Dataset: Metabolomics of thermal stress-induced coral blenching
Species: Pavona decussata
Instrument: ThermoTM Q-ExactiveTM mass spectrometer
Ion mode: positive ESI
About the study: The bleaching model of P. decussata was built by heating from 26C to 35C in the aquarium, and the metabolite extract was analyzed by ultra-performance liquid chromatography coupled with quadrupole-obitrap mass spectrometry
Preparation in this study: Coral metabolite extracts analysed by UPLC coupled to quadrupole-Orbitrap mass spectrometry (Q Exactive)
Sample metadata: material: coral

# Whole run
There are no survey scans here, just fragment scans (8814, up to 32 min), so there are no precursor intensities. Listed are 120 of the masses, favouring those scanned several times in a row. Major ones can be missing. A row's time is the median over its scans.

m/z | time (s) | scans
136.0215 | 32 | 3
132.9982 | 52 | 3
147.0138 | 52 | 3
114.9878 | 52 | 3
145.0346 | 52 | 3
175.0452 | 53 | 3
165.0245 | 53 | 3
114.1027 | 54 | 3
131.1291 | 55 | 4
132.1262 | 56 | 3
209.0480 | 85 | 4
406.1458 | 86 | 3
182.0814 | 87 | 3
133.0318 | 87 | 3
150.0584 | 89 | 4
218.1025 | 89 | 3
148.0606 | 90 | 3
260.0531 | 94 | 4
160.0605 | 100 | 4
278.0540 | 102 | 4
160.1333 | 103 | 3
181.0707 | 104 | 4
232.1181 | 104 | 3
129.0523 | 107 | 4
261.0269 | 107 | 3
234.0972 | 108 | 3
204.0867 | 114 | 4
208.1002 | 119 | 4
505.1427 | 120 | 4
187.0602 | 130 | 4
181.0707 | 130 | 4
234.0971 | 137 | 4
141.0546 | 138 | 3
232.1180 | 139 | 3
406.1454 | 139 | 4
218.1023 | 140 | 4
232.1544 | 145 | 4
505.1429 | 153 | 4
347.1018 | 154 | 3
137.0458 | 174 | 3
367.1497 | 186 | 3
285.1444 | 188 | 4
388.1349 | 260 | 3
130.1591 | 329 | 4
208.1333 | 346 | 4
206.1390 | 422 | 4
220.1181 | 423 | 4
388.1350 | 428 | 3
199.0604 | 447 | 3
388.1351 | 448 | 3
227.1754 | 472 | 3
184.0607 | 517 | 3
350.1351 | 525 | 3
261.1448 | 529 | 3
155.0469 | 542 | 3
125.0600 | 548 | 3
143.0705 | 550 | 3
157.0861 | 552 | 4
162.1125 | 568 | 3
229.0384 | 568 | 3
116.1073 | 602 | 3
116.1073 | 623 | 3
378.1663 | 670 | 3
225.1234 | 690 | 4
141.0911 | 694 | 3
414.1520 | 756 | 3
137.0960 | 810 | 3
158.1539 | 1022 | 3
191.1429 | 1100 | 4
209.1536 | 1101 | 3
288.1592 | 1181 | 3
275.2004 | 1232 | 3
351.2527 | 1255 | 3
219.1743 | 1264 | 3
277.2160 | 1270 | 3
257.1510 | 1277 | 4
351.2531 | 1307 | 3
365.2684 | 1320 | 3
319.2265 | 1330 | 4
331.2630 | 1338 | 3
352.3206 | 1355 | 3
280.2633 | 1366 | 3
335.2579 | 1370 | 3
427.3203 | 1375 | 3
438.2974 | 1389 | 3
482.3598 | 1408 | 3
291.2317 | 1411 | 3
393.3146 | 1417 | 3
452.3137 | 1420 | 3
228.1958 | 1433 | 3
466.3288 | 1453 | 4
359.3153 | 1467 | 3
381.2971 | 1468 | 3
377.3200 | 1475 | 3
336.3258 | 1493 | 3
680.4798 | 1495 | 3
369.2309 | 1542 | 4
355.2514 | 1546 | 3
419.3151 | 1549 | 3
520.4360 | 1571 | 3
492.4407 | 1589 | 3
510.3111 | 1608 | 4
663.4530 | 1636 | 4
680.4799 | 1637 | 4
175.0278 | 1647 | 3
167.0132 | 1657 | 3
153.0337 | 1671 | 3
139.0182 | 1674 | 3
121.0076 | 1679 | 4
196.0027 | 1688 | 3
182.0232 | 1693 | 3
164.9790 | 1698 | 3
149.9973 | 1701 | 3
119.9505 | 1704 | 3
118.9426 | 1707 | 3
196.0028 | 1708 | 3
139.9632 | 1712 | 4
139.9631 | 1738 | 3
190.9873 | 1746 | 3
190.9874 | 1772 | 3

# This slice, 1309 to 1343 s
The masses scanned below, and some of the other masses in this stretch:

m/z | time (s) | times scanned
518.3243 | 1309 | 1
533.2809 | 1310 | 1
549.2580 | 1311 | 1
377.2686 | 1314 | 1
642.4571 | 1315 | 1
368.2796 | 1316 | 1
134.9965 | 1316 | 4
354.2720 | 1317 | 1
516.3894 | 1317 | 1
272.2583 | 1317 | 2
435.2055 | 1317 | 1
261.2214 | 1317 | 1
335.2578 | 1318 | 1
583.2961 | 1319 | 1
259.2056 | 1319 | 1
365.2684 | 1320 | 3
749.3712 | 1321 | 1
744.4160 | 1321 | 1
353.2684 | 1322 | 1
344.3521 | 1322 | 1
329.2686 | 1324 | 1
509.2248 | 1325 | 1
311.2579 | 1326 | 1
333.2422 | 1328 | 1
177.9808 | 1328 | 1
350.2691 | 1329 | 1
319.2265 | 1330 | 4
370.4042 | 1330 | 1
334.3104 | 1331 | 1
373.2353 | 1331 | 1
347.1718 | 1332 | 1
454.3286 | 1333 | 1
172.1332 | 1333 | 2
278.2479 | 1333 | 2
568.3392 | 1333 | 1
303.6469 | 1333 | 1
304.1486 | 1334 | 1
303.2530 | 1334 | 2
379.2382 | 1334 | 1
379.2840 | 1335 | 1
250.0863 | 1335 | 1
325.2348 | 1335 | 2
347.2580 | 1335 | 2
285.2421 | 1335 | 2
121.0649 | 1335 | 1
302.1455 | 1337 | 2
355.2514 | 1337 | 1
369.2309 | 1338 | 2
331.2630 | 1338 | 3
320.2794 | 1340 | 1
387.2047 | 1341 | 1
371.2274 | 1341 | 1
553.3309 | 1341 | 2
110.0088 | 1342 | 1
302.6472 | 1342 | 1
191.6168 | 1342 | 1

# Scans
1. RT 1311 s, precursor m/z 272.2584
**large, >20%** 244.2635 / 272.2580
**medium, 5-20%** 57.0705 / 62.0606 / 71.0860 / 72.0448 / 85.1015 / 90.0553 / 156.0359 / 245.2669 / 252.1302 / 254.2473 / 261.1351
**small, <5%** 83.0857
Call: Likely formula C16H33NO2 ([M+H]+, ion C16H34NO2+). Confidence 0.85.
Peak formulas, by exact mass: 272.2580 precursor | 244.2635 C15H34NO+ (CO lost) | 90.0553 C3H8NO2+ | 85.1015 C6H13+ | 83.0857 C6H11+ | 72.0448 C3H6NO+ | 71.0860 C5H11+ | 62.0606 C2H8NO+ | 57.0705 C4H9+

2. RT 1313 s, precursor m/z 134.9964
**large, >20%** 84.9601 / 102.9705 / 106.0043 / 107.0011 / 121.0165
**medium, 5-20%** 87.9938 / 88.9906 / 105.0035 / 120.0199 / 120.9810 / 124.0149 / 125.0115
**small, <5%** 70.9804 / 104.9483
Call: Reads as metal adduct ion. Confidence 0.83.

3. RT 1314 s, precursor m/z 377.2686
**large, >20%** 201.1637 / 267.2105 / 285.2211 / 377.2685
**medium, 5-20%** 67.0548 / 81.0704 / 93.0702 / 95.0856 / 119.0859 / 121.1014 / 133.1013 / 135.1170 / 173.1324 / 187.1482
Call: Ion formula C23H37O4+; adduct and structure open. Confidence 1.00.
Peak formulas, by exact mass: 377.2685 precursor | 285.2211 C20H29O+ (C3H8O3 lost) | 267.2105 C20H27+ | 201.1637 C15H21+ | 187.1482 C14H19+ | 173.1324 C13H17+ | 135.1170 C10H15+ | 133.1013 C10H13+ | 121.1014 C9H13+ | 119.0859 C9H11+ | 95.0856 C7H11+ | 93.0702 C7H9+ | 81.0704 C6H9+ | 67.0548 C5H7+

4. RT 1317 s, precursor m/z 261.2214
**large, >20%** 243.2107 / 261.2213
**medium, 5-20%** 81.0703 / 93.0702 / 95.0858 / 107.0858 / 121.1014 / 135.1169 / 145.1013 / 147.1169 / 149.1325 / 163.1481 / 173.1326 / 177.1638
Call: Ion formula C18H29O+; adduct and structure open. Confidence 1.00. Likely class: Fatty Acyls.
Peak formulas, by exact mass: 261.2213 precursor | 243.2107 C18H27+ (H2O lost) | 177.1638 C13H21+ (C5H8O lost) | 173.1326 C13H17+ (C5H12O lost) | 163.1481 C12H19+ (C6H10O lost) | 149.1325 C11H17+ | 147.1169 C11H15+ | 145.1013 C11H13+ | 135.1169 C10H15+ | 121.1014 C9H13+ | 107.0858 C8H11+ | 95.0858 C7H11+ | 93.0702 C7H9+ | 81.0703 C6H9+

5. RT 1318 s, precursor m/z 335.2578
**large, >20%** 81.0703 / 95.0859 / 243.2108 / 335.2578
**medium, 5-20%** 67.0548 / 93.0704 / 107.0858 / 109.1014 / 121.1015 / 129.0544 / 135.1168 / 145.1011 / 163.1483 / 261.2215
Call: Ion formula C21H35O3+; adduct and structure open. Confidence 1.00.
Peak formulas, by exact mass: 335.2578 precursor | 261.2215 C18H29O+ (C3H6O2 lost) | 243.2108 C18H27+ (C3H8O3 lost) | 163.1483 C12H19+ | 145.1011 C11H13+ | 135.1168 C10H15+ | 129.0544 C6H9O3+ | 121.1015 C9H13+ | 109.1014 C8H13+ | 107.0858 C8H11+ | 95.0859 C7H11+ | 93.0704 C7H9+ | 81.0703 C6H9+ | 67.0548 C5H7+

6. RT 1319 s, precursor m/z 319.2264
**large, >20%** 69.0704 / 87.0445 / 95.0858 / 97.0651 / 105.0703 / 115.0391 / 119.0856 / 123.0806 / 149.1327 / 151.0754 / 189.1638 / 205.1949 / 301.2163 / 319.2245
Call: Ion formula C20H31O3+; adduct and structure open. Confidence 1.00.
Peak formulas, by exact mass: 319.2245 precursor | 301.2163 C20H29O2+ (H2O lost) | 205.1949 C15H25+ | 189.1638 C14H21+ | 151.0754 C9H11O2+ | 149.1327 C11H17+ | 123.0806 C8H11O+ | 119.0856 C9H11+ | 115.0391 C5H7O3+ | 105.0703 C8H9+ | 97.0651 C6H9O+ | 95.0858 C7H11+ | 87.0445 C4H7O2+ | 69.0704 C5H9+

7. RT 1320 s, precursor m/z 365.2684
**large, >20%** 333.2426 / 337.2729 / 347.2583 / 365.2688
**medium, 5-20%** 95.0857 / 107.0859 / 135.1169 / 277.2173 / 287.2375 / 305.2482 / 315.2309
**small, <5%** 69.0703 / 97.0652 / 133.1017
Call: Likely formula C22H36O4 ([M+H]+, ion C22H37O4+). Confidence 0.77.
Peak formulas, by exact mass: 365.2688 precursor | 347.2583 C22H35O3+ (H2O lost) | 333.2426 C21H33O3+ (CH4O lost) | 305.2482 C20H33O2+ (C2H4O2 lost) | 287.2375 C20H31O+ (C2H6O3 lost) | 277.2173 C18H29O2+ (C4H8O2 lost) | 135.1169 C10H15+ | 133.1017 C10H13+ | 107.0859 C8H11+ | 97.0652 C6H9O+ | 95.0857 C7H11+ | 69.0703 C5H9+

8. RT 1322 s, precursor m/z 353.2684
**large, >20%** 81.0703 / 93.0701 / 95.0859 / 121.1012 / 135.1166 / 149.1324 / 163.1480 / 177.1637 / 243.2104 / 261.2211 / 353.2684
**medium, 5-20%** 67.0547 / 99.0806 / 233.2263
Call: A weak lead: MG 18:3, C21H36O4, [M+H]+. Confidence 0.51.
Peak formulas, by exact mass: 353.2684 precursor | 261.2211 C18H29O+ (C3H8O3 lost) | 243.2104 C18H27+ | 233.2263 C17H29+ | 177.1637 C13H21+ | 163.1480 C12H19+ | 149.1324 C11H17+ | 135.1166 C10H15+ | 121.1012 C9H13+ | 99.0806 C6H11O+ | 95.0859 C7H11+ | 93.0701 C7H9+ | 81.0703 C6H9+ | 67.0547 C5H7+

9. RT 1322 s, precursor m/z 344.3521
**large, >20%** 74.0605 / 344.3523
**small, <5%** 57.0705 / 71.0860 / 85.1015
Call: Likely formula C21H45NO2 ([M+H]+, ion C21H46NO2+). Confidence 0.99.
Peak formulas, by exact mass: 344.3523 precursor | 74.0605 C3H8NO+ | 71.0860 C5H11+ | 57.0705 C4H9+
Possible structures for C21H45NO2 [M+H]+ (probability): 1-amino-3-octadecoxypropan-2-ol, CCCCCCCCCCCCCCCCCCOCC(O)CN, p=0.11 | 2-amino-3-octadecoxypropan-1-ol, CCCCCCCCCCCCCCCCCCOCC(N)CO, p=0.04 | something else, p=0.85

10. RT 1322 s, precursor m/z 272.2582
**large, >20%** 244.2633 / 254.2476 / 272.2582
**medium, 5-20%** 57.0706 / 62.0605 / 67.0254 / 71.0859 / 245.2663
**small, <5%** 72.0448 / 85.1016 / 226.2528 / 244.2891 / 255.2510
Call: Likely formula C16H33NO2 ([M+H]+, ion C16H34NO2+). Confidence 0.84.
Peak formulas, by exact mass: 272.2582 precursor | 254.2476 C16H32NO+ (H2O lost) | 244.2633 C15H34NO+ (CO lost) | 226.2528 C15H32N+ (CH2O2 lost) | 85.1016 C6H13+ | 72.0448 C3H6NO+ | 71.0859 C5H11+ | 62.0605 C2H8NO+ | 57.0706 C4H9+

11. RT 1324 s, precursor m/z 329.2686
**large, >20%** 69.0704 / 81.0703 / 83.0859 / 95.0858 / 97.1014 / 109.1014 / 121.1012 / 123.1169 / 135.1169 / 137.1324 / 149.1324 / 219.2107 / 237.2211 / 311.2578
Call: Ion formula C19H37O4+; adduct and structure open. Confidence 1.00.
Peak formulas, by exact mass: 311.2578 C19H35O3+ (H2O lost) | 237.2211 C16H29O+ (C3H8O3 lost) | 219.2107 C16H27+ | 149.1324 C11H17+ | 137.1324 C10H17+ | 135.1169 C10H15+ | 123.1169 C9H15+ | 121.1012 C9H13+ | 109.1014 C8H13+ | 97.1014 C7H13+ | 95.0858 C7H11+ | 83.0859 C6H11+ | 81.0703 C6H9+ | 69.0704 C5H9+

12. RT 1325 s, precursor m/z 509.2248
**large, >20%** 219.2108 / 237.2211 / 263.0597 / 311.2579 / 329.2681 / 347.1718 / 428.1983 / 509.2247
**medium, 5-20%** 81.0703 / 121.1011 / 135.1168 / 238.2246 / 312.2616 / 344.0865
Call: Precursor loses C6H10O5 to 347.1718. Small ions: 135.1168 C10H15+, 121.1011 C9H13+, 81.0703 C6H9+. No formula scored well. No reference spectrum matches.

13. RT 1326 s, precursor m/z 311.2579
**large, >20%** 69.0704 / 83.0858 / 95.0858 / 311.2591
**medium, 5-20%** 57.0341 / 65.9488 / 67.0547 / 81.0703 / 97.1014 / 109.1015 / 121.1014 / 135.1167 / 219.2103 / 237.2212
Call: Ion formula C19H35O3+; adduct and structure open. Confidence 1.00. Likely class: Glycerolipids.
Peak formulas, by exact mass: 311.2591 precursor | 237.2212 C16H29O+ (C3H6O2 lost) | 219.2103 C16H27+ (C3H8O3 lost) | 135.1167 C10H15+ | 121.1014 C9H13+ | 109.1015 C8H13+ | 97.1014 C7H13+ | 95.0858 C7H11+ | 83.0858 C6H11+ | 81.0703 C6H9+ | 69.0704 C5H9+ | 67.0547 C5H7+ | 57.0341 C3H5O+

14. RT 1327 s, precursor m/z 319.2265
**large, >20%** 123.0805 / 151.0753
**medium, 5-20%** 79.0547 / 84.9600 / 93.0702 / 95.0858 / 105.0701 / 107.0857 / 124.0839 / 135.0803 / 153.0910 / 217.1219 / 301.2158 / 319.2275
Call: Ion formula C20H31O3+; adduct and structure open. Confidence 0.99.
Peak formulas, by exact mass: 319.2275 precursor | 301.2158 C20H29O2+ (H2O lost) | 217.1219 C14H17O2+ | 153.0910 C9H13O2+ | 151.0753 C9H11O2+ | 135.0803 C9H11O+ | 123.0805 C8H11O+ | 107.0857 C8H11+ | 105.0701 C8H9+ | 95.0858 C7H11+ | 93.0702 C7H9+ | 79.0547 C6H7+

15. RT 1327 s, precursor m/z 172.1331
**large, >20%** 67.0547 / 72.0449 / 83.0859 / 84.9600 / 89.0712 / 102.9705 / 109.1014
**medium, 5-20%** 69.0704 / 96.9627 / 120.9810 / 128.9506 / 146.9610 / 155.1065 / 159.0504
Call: Ion formula C9H18NO2+; adduct and structure open. Confidence 0.99.
Peak formulas, by exact mass: 155.1065 C9H15O2+ (NH3 lost) | 109.1014 C8H13+ (CH5NO2 lost) | 83.0859 C6H11+ (C3H7NO2 lost) | 69.0704 C5H9+ | 67.0547 C5H7+

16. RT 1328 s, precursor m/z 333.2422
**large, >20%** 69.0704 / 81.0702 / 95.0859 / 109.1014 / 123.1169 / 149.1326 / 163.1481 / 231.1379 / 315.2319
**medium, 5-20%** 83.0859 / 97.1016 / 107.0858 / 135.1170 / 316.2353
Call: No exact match. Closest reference: FA 20:3 ([M+H-H2O]+ 289.2526), shifted by +43.9898 (+CO2). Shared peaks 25, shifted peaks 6. Ion formula C21H33O3+. Reads as a carboxyl group added. The link is tentative.
Peak formulas, by exact mass: 315.2319 C21H31O2+ (H2O lost) | 231.1379 C15H19O2+ | 163.1481 C12H19+ | 149.1326 C11H17+ | 135.1170 C10H15+ | 123.1169 C9H15+ | 109.1014 C8H13+ | 107.0858 C8H11+ | 97.1016 C7H13+ | 95.0859 C7H11+ | 83.0859 C6H11+ | 81.0702 C6H9+ | 69.0704 C5H9+

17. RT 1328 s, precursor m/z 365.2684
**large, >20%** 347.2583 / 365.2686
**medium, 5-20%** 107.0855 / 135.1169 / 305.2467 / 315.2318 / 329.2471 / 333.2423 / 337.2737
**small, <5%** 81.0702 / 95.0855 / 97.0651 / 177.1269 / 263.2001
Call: Ion formula C22H37O4+; adduct and structure open. Confidence 0.98.
Peak formulas, by exact mass: 365.2686 precursor | 347.2583 C22H35O3+ (H2O lost) | 337.2737 C21H37O3+ (CO lost) | 333.2423 C21H33O3+ (CH4O lost) | 329.2471 C22H33O2+ (2 H2O lost) | 315.2318 C21H31O2+ | 263.2001 C17H27O2+ | 177.1269 C12H17O+ | 135.1169 C10H15+ | 107.0855 C8H11+ | 97.0651 C6H9O+ | 95.0855 C7H11+ | 81.0702 C6H9+

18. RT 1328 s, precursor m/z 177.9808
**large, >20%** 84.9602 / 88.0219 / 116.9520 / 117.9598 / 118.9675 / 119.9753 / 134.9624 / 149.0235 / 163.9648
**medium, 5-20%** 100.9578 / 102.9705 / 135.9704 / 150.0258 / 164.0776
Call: Reads as inorganic or metal-containing ion. Confidence 0.80.

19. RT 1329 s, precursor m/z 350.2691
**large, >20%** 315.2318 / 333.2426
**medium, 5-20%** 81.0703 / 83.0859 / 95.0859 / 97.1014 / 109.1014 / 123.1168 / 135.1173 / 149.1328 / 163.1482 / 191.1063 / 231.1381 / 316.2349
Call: Ion formula C21H36NO3+; adduct and structure open. Confidence 1.00.
Peak formulas, by exact mass: 333.2426 C21H33O3+ (NH3 lost) | 315.2318 C21H31O2+ (H2O + NH3 lost) | 191.1063 C12H15O2+ | 163.1482 C12H19+ | 149.1328 C11H17+ | 135.1173 C10H15+ | 123.1168 C9H15+ | 109.1014 C8H13+ | 97.1014 C7H13+ | 95.0859 C7H11+ | 83.0859 C6H11+ | 81.0703 C6H9+

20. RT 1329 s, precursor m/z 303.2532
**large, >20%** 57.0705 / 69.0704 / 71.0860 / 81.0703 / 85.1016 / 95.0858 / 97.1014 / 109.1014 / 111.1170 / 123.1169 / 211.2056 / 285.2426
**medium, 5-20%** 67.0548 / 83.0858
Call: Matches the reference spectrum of MG 14:0: C17H34O4, ion [M+H]+. (monoacylglycerol).
Peak formulas, by exact mass: 285.2426 C17H33O3+ (H2O lost) | 211.2056 C14H27O+ (C3H8O3 lost) | 123.1169 C9H15+ | 111.1170 C8H15+ | 109.1014 C8H13+ | 97.1014 C7H13+ | 95.0858 C7H11+ | 85.1016 C6H13+ | 83.0858 C6H11+ | 81.0703 C6H9+ | 71.0860 C5H11+ | 69.0704 C5H9+ | 67.0548 C5H7+ | 57.0705 C4H9+

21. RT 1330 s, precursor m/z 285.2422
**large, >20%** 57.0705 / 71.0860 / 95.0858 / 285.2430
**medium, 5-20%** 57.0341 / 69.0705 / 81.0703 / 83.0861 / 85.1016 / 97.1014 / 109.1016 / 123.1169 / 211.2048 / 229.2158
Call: Comes out with scan 20, and together they fit one molecule, C17H34O4, as [M+H]+ there and [M+H-H2O]+ here. The ion is then C17H33O3+.
Peak formulas, by exact mass: 285.2430 precursor | 229.2158 C14H29O2+ (C3H4O lost) | 123.1169 C9H15+ | 109.1016 C8H13+ | 97.1014 C7H13+ | 95.0858 C7H11+ | 85.1016 C6H13+ | 83.0861 C6H11+ | 81.0703 C6H9+ | 71.0860 C5H11+ | 69.0705 C5H9+ | 57.0705 C4H9+ | 57.0341 C3H5O+

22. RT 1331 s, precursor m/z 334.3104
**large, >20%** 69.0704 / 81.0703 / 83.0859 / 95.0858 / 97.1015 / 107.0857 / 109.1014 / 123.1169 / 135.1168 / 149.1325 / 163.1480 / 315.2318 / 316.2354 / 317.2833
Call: Ion formula C22H40NO+; adduct and structure open. Confidence 0.95.
Peak formulas, by exact mass: 163.1480 C12H19+ | 149.1325 C11H17+ | 135.1168 C10H15+ | 123.1169 C9H15+ | 109.1014 C8H13+ | 107.0857 C8H11+ | 97.1015 C7H13+ | 95.0858 C7H11+ | 83.0859 C6H11+ | 81.0703 C6H9+ | 69.0704 C5H9+

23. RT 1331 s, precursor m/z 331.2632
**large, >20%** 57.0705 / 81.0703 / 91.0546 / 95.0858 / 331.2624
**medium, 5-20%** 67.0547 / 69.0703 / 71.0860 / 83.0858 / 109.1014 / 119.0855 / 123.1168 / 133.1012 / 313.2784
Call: Ion formula C22H35O2+; adduct and structure open. Confidence 0.99.
Peak formulas, by exact mass: 331.2624 precursor | 133.1012 C10H13+ | 123.1168 C9H15+ | 119.0855 C9H11+ | 109.1014 C8H13+ | 95.0858 C7H11+ | 91.0546 C7H7+ | 83.0858 C6H11+ | 81.0703 C6H9+ | 71.0860 C5H11+ | 69.0703 C5H9+ | 67.0547 C5H7+ | 57.0705 C4H9+

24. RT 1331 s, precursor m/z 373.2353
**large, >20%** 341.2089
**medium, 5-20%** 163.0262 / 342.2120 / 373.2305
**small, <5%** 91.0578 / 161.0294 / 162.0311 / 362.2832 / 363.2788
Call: Likely formula C21H34O4 ([M+Na]+, ion C21H34NaO4+). Confidence 0.96.
Peak formulas, by exact mass: 341.2089 C20H30NaO3+ (CH4O lost)

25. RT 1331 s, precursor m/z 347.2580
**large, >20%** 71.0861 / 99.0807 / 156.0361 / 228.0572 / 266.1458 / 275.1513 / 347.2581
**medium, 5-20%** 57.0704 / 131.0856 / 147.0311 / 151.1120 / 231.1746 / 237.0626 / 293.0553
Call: Tentative composition C22H35O3+.

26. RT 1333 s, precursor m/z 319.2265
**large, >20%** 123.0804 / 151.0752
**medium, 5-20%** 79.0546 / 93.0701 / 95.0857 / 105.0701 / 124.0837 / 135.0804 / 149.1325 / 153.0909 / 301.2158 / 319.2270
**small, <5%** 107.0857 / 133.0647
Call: Ion formula C20H31O3+; adduct and structure open. Confidence 0.99.
Peak formulas, by exact mass: 319.2270 precursor | 301.2158 C20H29O2+ (H2O lost) | 153.0909 C9H13O2+ | 151.0752 C9H11O2+ | 149.1325 C11H17+ | 135.0804 C9H11O+ | 133.0647 C9H9O+ | 123.0804 C8H11O+ | 107.0857 C8H11+ | 105.0701 C8H9+ | 95.0857 C7H11+ | 93.0701 C7H9+ | 79.0546 C6H7+

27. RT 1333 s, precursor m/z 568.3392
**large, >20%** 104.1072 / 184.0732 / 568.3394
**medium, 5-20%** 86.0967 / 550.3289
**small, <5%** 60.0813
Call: LPC 22:6, C30H50NO7P, [M+H]+; lysophosphatidylcholine by its class-specific fragments.
Peak formulas, by exact mass: 568.3394 precursor | 550.3289 C30H49NO6P+ (H2O lost) | 184.0732 C5H15NO4P+ | 104.1072 C5H14NO+ | 86.0967 C5H12N+ | 60.0813 C3H10N+

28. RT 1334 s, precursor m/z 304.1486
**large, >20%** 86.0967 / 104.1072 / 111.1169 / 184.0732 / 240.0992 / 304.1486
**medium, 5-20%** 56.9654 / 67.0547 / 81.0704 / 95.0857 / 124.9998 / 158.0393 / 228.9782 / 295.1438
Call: Small ions: 111.1169 C8H15+, 104.1072 C5H14NO+, 95.0857 C7H11+, 86.0967 C5H12N+, 81.0704 C6H9+, 67.0547 C5H7+. Often a marker: 104.1072 (choline); isomers are possible. No formula scored well. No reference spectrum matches.

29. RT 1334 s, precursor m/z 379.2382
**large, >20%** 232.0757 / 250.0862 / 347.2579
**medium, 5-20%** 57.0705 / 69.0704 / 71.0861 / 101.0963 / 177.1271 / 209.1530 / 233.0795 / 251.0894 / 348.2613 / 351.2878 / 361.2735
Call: [M+NH4]+ of C24H27NO2; best candidate, uncertain: Octocrylene, CCCCC(CC)COC(=O)C(C#N)=C(c1ccccc1)c1ccccc1.

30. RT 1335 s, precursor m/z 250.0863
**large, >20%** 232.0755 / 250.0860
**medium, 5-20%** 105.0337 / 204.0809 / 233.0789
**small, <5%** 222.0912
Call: Ion formula C16H12NO2+; adduct and structure open. Confidence 1.00.
Peak formulas, by exact mass: 250.0860 precursor | 232.0755 C16H10NO+ (H2O lost) | 204.0809 C15H10N+ (CH2O2 lost) | 105.0337 C7H5O+

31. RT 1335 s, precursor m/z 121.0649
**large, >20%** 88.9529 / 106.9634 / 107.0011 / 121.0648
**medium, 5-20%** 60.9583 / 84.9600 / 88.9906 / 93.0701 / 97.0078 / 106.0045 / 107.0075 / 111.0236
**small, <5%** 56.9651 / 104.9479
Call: Tentative composition C8H9O+. The call may need more than this one scan. Some main peaks are unassigned, so the spectrum may be mixed.

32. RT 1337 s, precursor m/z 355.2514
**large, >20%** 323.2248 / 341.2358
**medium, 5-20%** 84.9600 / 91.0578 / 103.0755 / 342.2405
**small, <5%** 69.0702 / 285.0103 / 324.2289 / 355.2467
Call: Precursor loses CH4O to 323.2248. Small ions: 103.0755 C5H11O2+. Candidate ion formulas, none certain: C19H36N2O2P+, score 0.13. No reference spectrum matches.

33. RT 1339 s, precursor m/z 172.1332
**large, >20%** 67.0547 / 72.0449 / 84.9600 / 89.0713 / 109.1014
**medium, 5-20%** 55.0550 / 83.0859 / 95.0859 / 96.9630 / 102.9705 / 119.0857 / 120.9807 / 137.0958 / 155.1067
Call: Ion formula C9H18NO2+; adduct and structure open. Confidence 0.98.
Peak formulas, by exact mass: 155.1067 C9H15O2+ (NH3 lost) | 137.0958 C9H13O+ (H2O + NH3 lost) | 119.0857 C9H11+ (2 H2O + NH3 lost) | 109.1014 C8H13+ (CH5NO2 lost) | 95.0859 C7H11+ (C2H7NO2 lost) | 83.0859 C6H11+ (C3H7NO2 lost) | 72.0449 C3H6NO+ | 67.0547 C5H7+ | 55.0550 C4H7+

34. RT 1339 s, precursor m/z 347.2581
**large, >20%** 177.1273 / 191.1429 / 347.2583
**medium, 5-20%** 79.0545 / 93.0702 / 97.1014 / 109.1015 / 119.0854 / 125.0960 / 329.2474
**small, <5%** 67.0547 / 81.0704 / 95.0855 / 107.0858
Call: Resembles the [M+H-H2O]+ spectrum of FA 18:3;O (m/z 277.2162); the precursor differs by +C4H6O. 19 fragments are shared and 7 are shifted. That gives C22H35O3+. The link is tentative.
Peak formulas, by exact mass: 347.2583 precursor | 329.2474 C22H33O2+ (H2O lost) | 191.1429 C13H19O+ | 177.1273 C12H17O+ | 125.0960 C8H13O+ | 119.0854 C9H11+ | 109.1015 C8H13+ | 107.0858 C8H11+ | 97.1014 C7H13+ | 95.0855 C7H11+ | 93.0702 C7H9+ | 81.0704 C6H9+ | 79.0545 C6H7+ | 67.0547 C5H7+

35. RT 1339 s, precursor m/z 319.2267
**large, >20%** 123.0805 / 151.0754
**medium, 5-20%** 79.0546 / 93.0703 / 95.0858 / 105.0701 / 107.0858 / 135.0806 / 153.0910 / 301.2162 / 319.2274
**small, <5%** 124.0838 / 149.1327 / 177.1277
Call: Ion formula C20H31O3+; adduct and structure open. Confidence 0.99.
Peak formulas, by exact mass: 319.2274 precursor | 301.2162 C20H29O2+ (H2O lost) | 177.1277 C12H17O+ | 153.0910 C9H13O2+ | 151.0754 C9H11O2+ | 149.1327 C11H17+ | 135.0806 C9H11O+ | 123.0805 C8H11O+ | 107.0858 C8H11+ | 105.0701 C8H9+ | 95.0858 C7H11+ | 93.0703 C7H9+ | 79.0546 C6H7+

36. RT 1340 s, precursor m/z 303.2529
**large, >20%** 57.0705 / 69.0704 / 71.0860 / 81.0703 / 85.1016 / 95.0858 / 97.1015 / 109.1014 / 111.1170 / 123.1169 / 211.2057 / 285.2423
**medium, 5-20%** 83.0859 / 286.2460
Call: C17H34O4, seen as [M+H]+: MG 14:0. (monoacylglycerol).
Peak formulas, by exact mass: 285.2423 C17H33O3+ (H2O lost) | 211.2057 C14H27O+ (C3H8O3 lost) | 123.1169 C9H15+ | 111.1170 C8H15+ | 109.1014 C8H13+ | 97.1015 C7H13+ | 95.0858 C7H11+ | 85.1016 C6H13+ | 83.0859 C6H11+ | 81.0703 C6H9+ | 71.0860 C5H11+ | 69.0704 C5H9+ | 57.0705 C4H9+

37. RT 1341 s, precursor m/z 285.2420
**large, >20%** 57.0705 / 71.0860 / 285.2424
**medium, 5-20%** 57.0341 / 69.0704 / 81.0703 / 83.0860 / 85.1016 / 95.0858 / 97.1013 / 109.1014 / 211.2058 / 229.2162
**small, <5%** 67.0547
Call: Comes out with scan 20, and together they fit one molecule, C17H34O4, as [M+H]+ there and [M+H-H2O]+ here. The ion is then C17H33O3+.
Peak formulas, by exact mass: 285.2424 precursor | 229.2162 C14H29O2+ (C3H4O lost) | 211.2058 C14H27O+ (C3H6O2 lost) | 109.1014 C8H13+ | 97.1013 C7H13+ | 95.0858 C7H11+ | 85.1016 C6H13+ | 83.0860 C6H11+ | 81.0703 C6H9+ | 71.0860 C5H11+ | 69.0704 C5H9+ | 67.0547 C5H7+ | 57.0705 C4H9+ | 57.0341 C3H5O+

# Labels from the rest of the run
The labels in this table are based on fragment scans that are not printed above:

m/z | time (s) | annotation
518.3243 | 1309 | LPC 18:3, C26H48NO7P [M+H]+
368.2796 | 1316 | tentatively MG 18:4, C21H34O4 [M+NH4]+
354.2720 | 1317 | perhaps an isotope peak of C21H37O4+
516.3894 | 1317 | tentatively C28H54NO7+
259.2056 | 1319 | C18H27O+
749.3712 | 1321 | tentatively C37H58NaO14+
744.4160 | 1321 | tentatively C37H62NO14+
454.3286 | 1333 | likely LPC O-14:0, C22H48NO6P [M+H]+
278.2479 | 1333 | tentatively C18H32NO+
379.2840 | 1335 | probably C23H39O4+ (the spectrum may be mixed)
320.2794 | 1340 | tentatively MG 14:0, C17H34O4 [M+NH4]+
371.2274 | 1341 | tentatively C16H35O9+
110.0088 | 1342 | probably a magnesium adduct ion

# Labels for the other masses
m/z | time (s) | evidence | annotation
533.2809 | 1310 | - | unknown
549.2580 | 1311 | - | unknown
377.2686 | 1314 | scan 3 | C23H37O4+
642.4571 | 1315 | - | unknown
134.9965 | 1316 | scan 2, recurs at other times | probably a metal adduct ion (perhaps background, or a peak's tail)
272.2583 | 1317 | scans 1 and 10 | probably C16H33NO2 [M+H]+
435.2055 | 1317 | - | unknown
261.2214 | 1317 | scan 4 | C18H29O+
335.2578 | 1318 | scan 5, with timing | probably [M+H-H2O]+ of the molecule that gives 353.2684 (tentatively MG 18:3)
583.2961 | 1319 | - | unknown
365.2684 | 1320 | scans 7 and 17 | probably C22H36O4 [M+H]+
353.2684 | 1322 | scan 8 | tentatively MG 18:3, C21H36O4 [M+H]+
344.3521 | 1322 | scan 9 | probably C21H45NO2 [M+H]+
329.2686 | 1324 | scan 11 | C19H37O4+
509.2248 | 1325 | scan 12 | unknown
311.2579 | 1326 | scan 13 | C19H35O3+
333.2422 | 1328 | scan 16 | C21H33O3+
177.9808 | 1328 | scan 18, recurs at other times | probably an inorganic or metal-containing ion (perhaps background, or a peak's tail)
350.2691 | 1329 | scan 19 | C21H36NO3+
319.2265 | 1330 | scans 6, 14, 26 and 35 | C20H31O3+
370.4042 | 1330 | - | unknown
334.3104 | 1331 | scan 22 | C22H40NO+
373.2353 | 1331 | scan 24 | probably C21H34O4 [M+Na]+
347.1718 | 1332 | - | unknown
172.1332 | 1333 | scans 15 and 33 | C9H18NO2+
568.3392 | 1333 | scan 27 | LPC 22:6, C30H50NO7P [M+H]+
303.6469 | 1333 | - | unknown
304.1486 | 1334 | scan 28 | unknown
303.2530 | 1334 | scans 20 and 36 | putatively MG 14:0, C17H34O4 [M+H]+
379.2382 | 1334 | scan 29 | tentatively Octocrylene, C24H27NO2 [M+NH4]+, usually a lab contaminant
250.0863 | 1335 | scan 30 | C16H12NO2+
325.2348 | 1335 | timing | probably [M+Na]+ of the molecule that gives 303.2530 (putatively MG 14:0)
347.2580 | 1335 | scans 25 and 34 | tentatively C22H35O3+
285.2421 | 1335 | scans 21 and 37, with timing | probably [M+H-H2O]+ of the molecule that gives 303.2530 (putatively MG 14:0)
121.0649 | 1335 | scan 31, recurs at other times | tentatively C8H9O+ (the spectrum may be mixed) (perhaps background, or a peak's tail)
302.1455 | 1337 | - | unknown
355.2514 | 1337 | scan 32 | unknown
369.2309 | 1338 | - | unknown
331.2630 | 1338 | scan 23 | C22H35O2+
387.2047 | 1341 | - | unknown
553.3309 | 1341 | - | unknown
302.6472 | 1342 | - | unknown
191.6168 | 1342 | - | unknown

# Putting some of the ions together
- At 1322 s, 2 masses probably come from one molecule, tentatively MG 18:3 (C21H36O4): 353.2684 [M+H]+ and 335.2578 [M+H-H2O]+.
- At 1334 s, 3 masses probably come from one molecule, putatively MG 14:0 (C17H34O4): 303.2530 [M+H]+, 325.2348 [M+Na]+ and 285.2421 [M+H-H2O]+.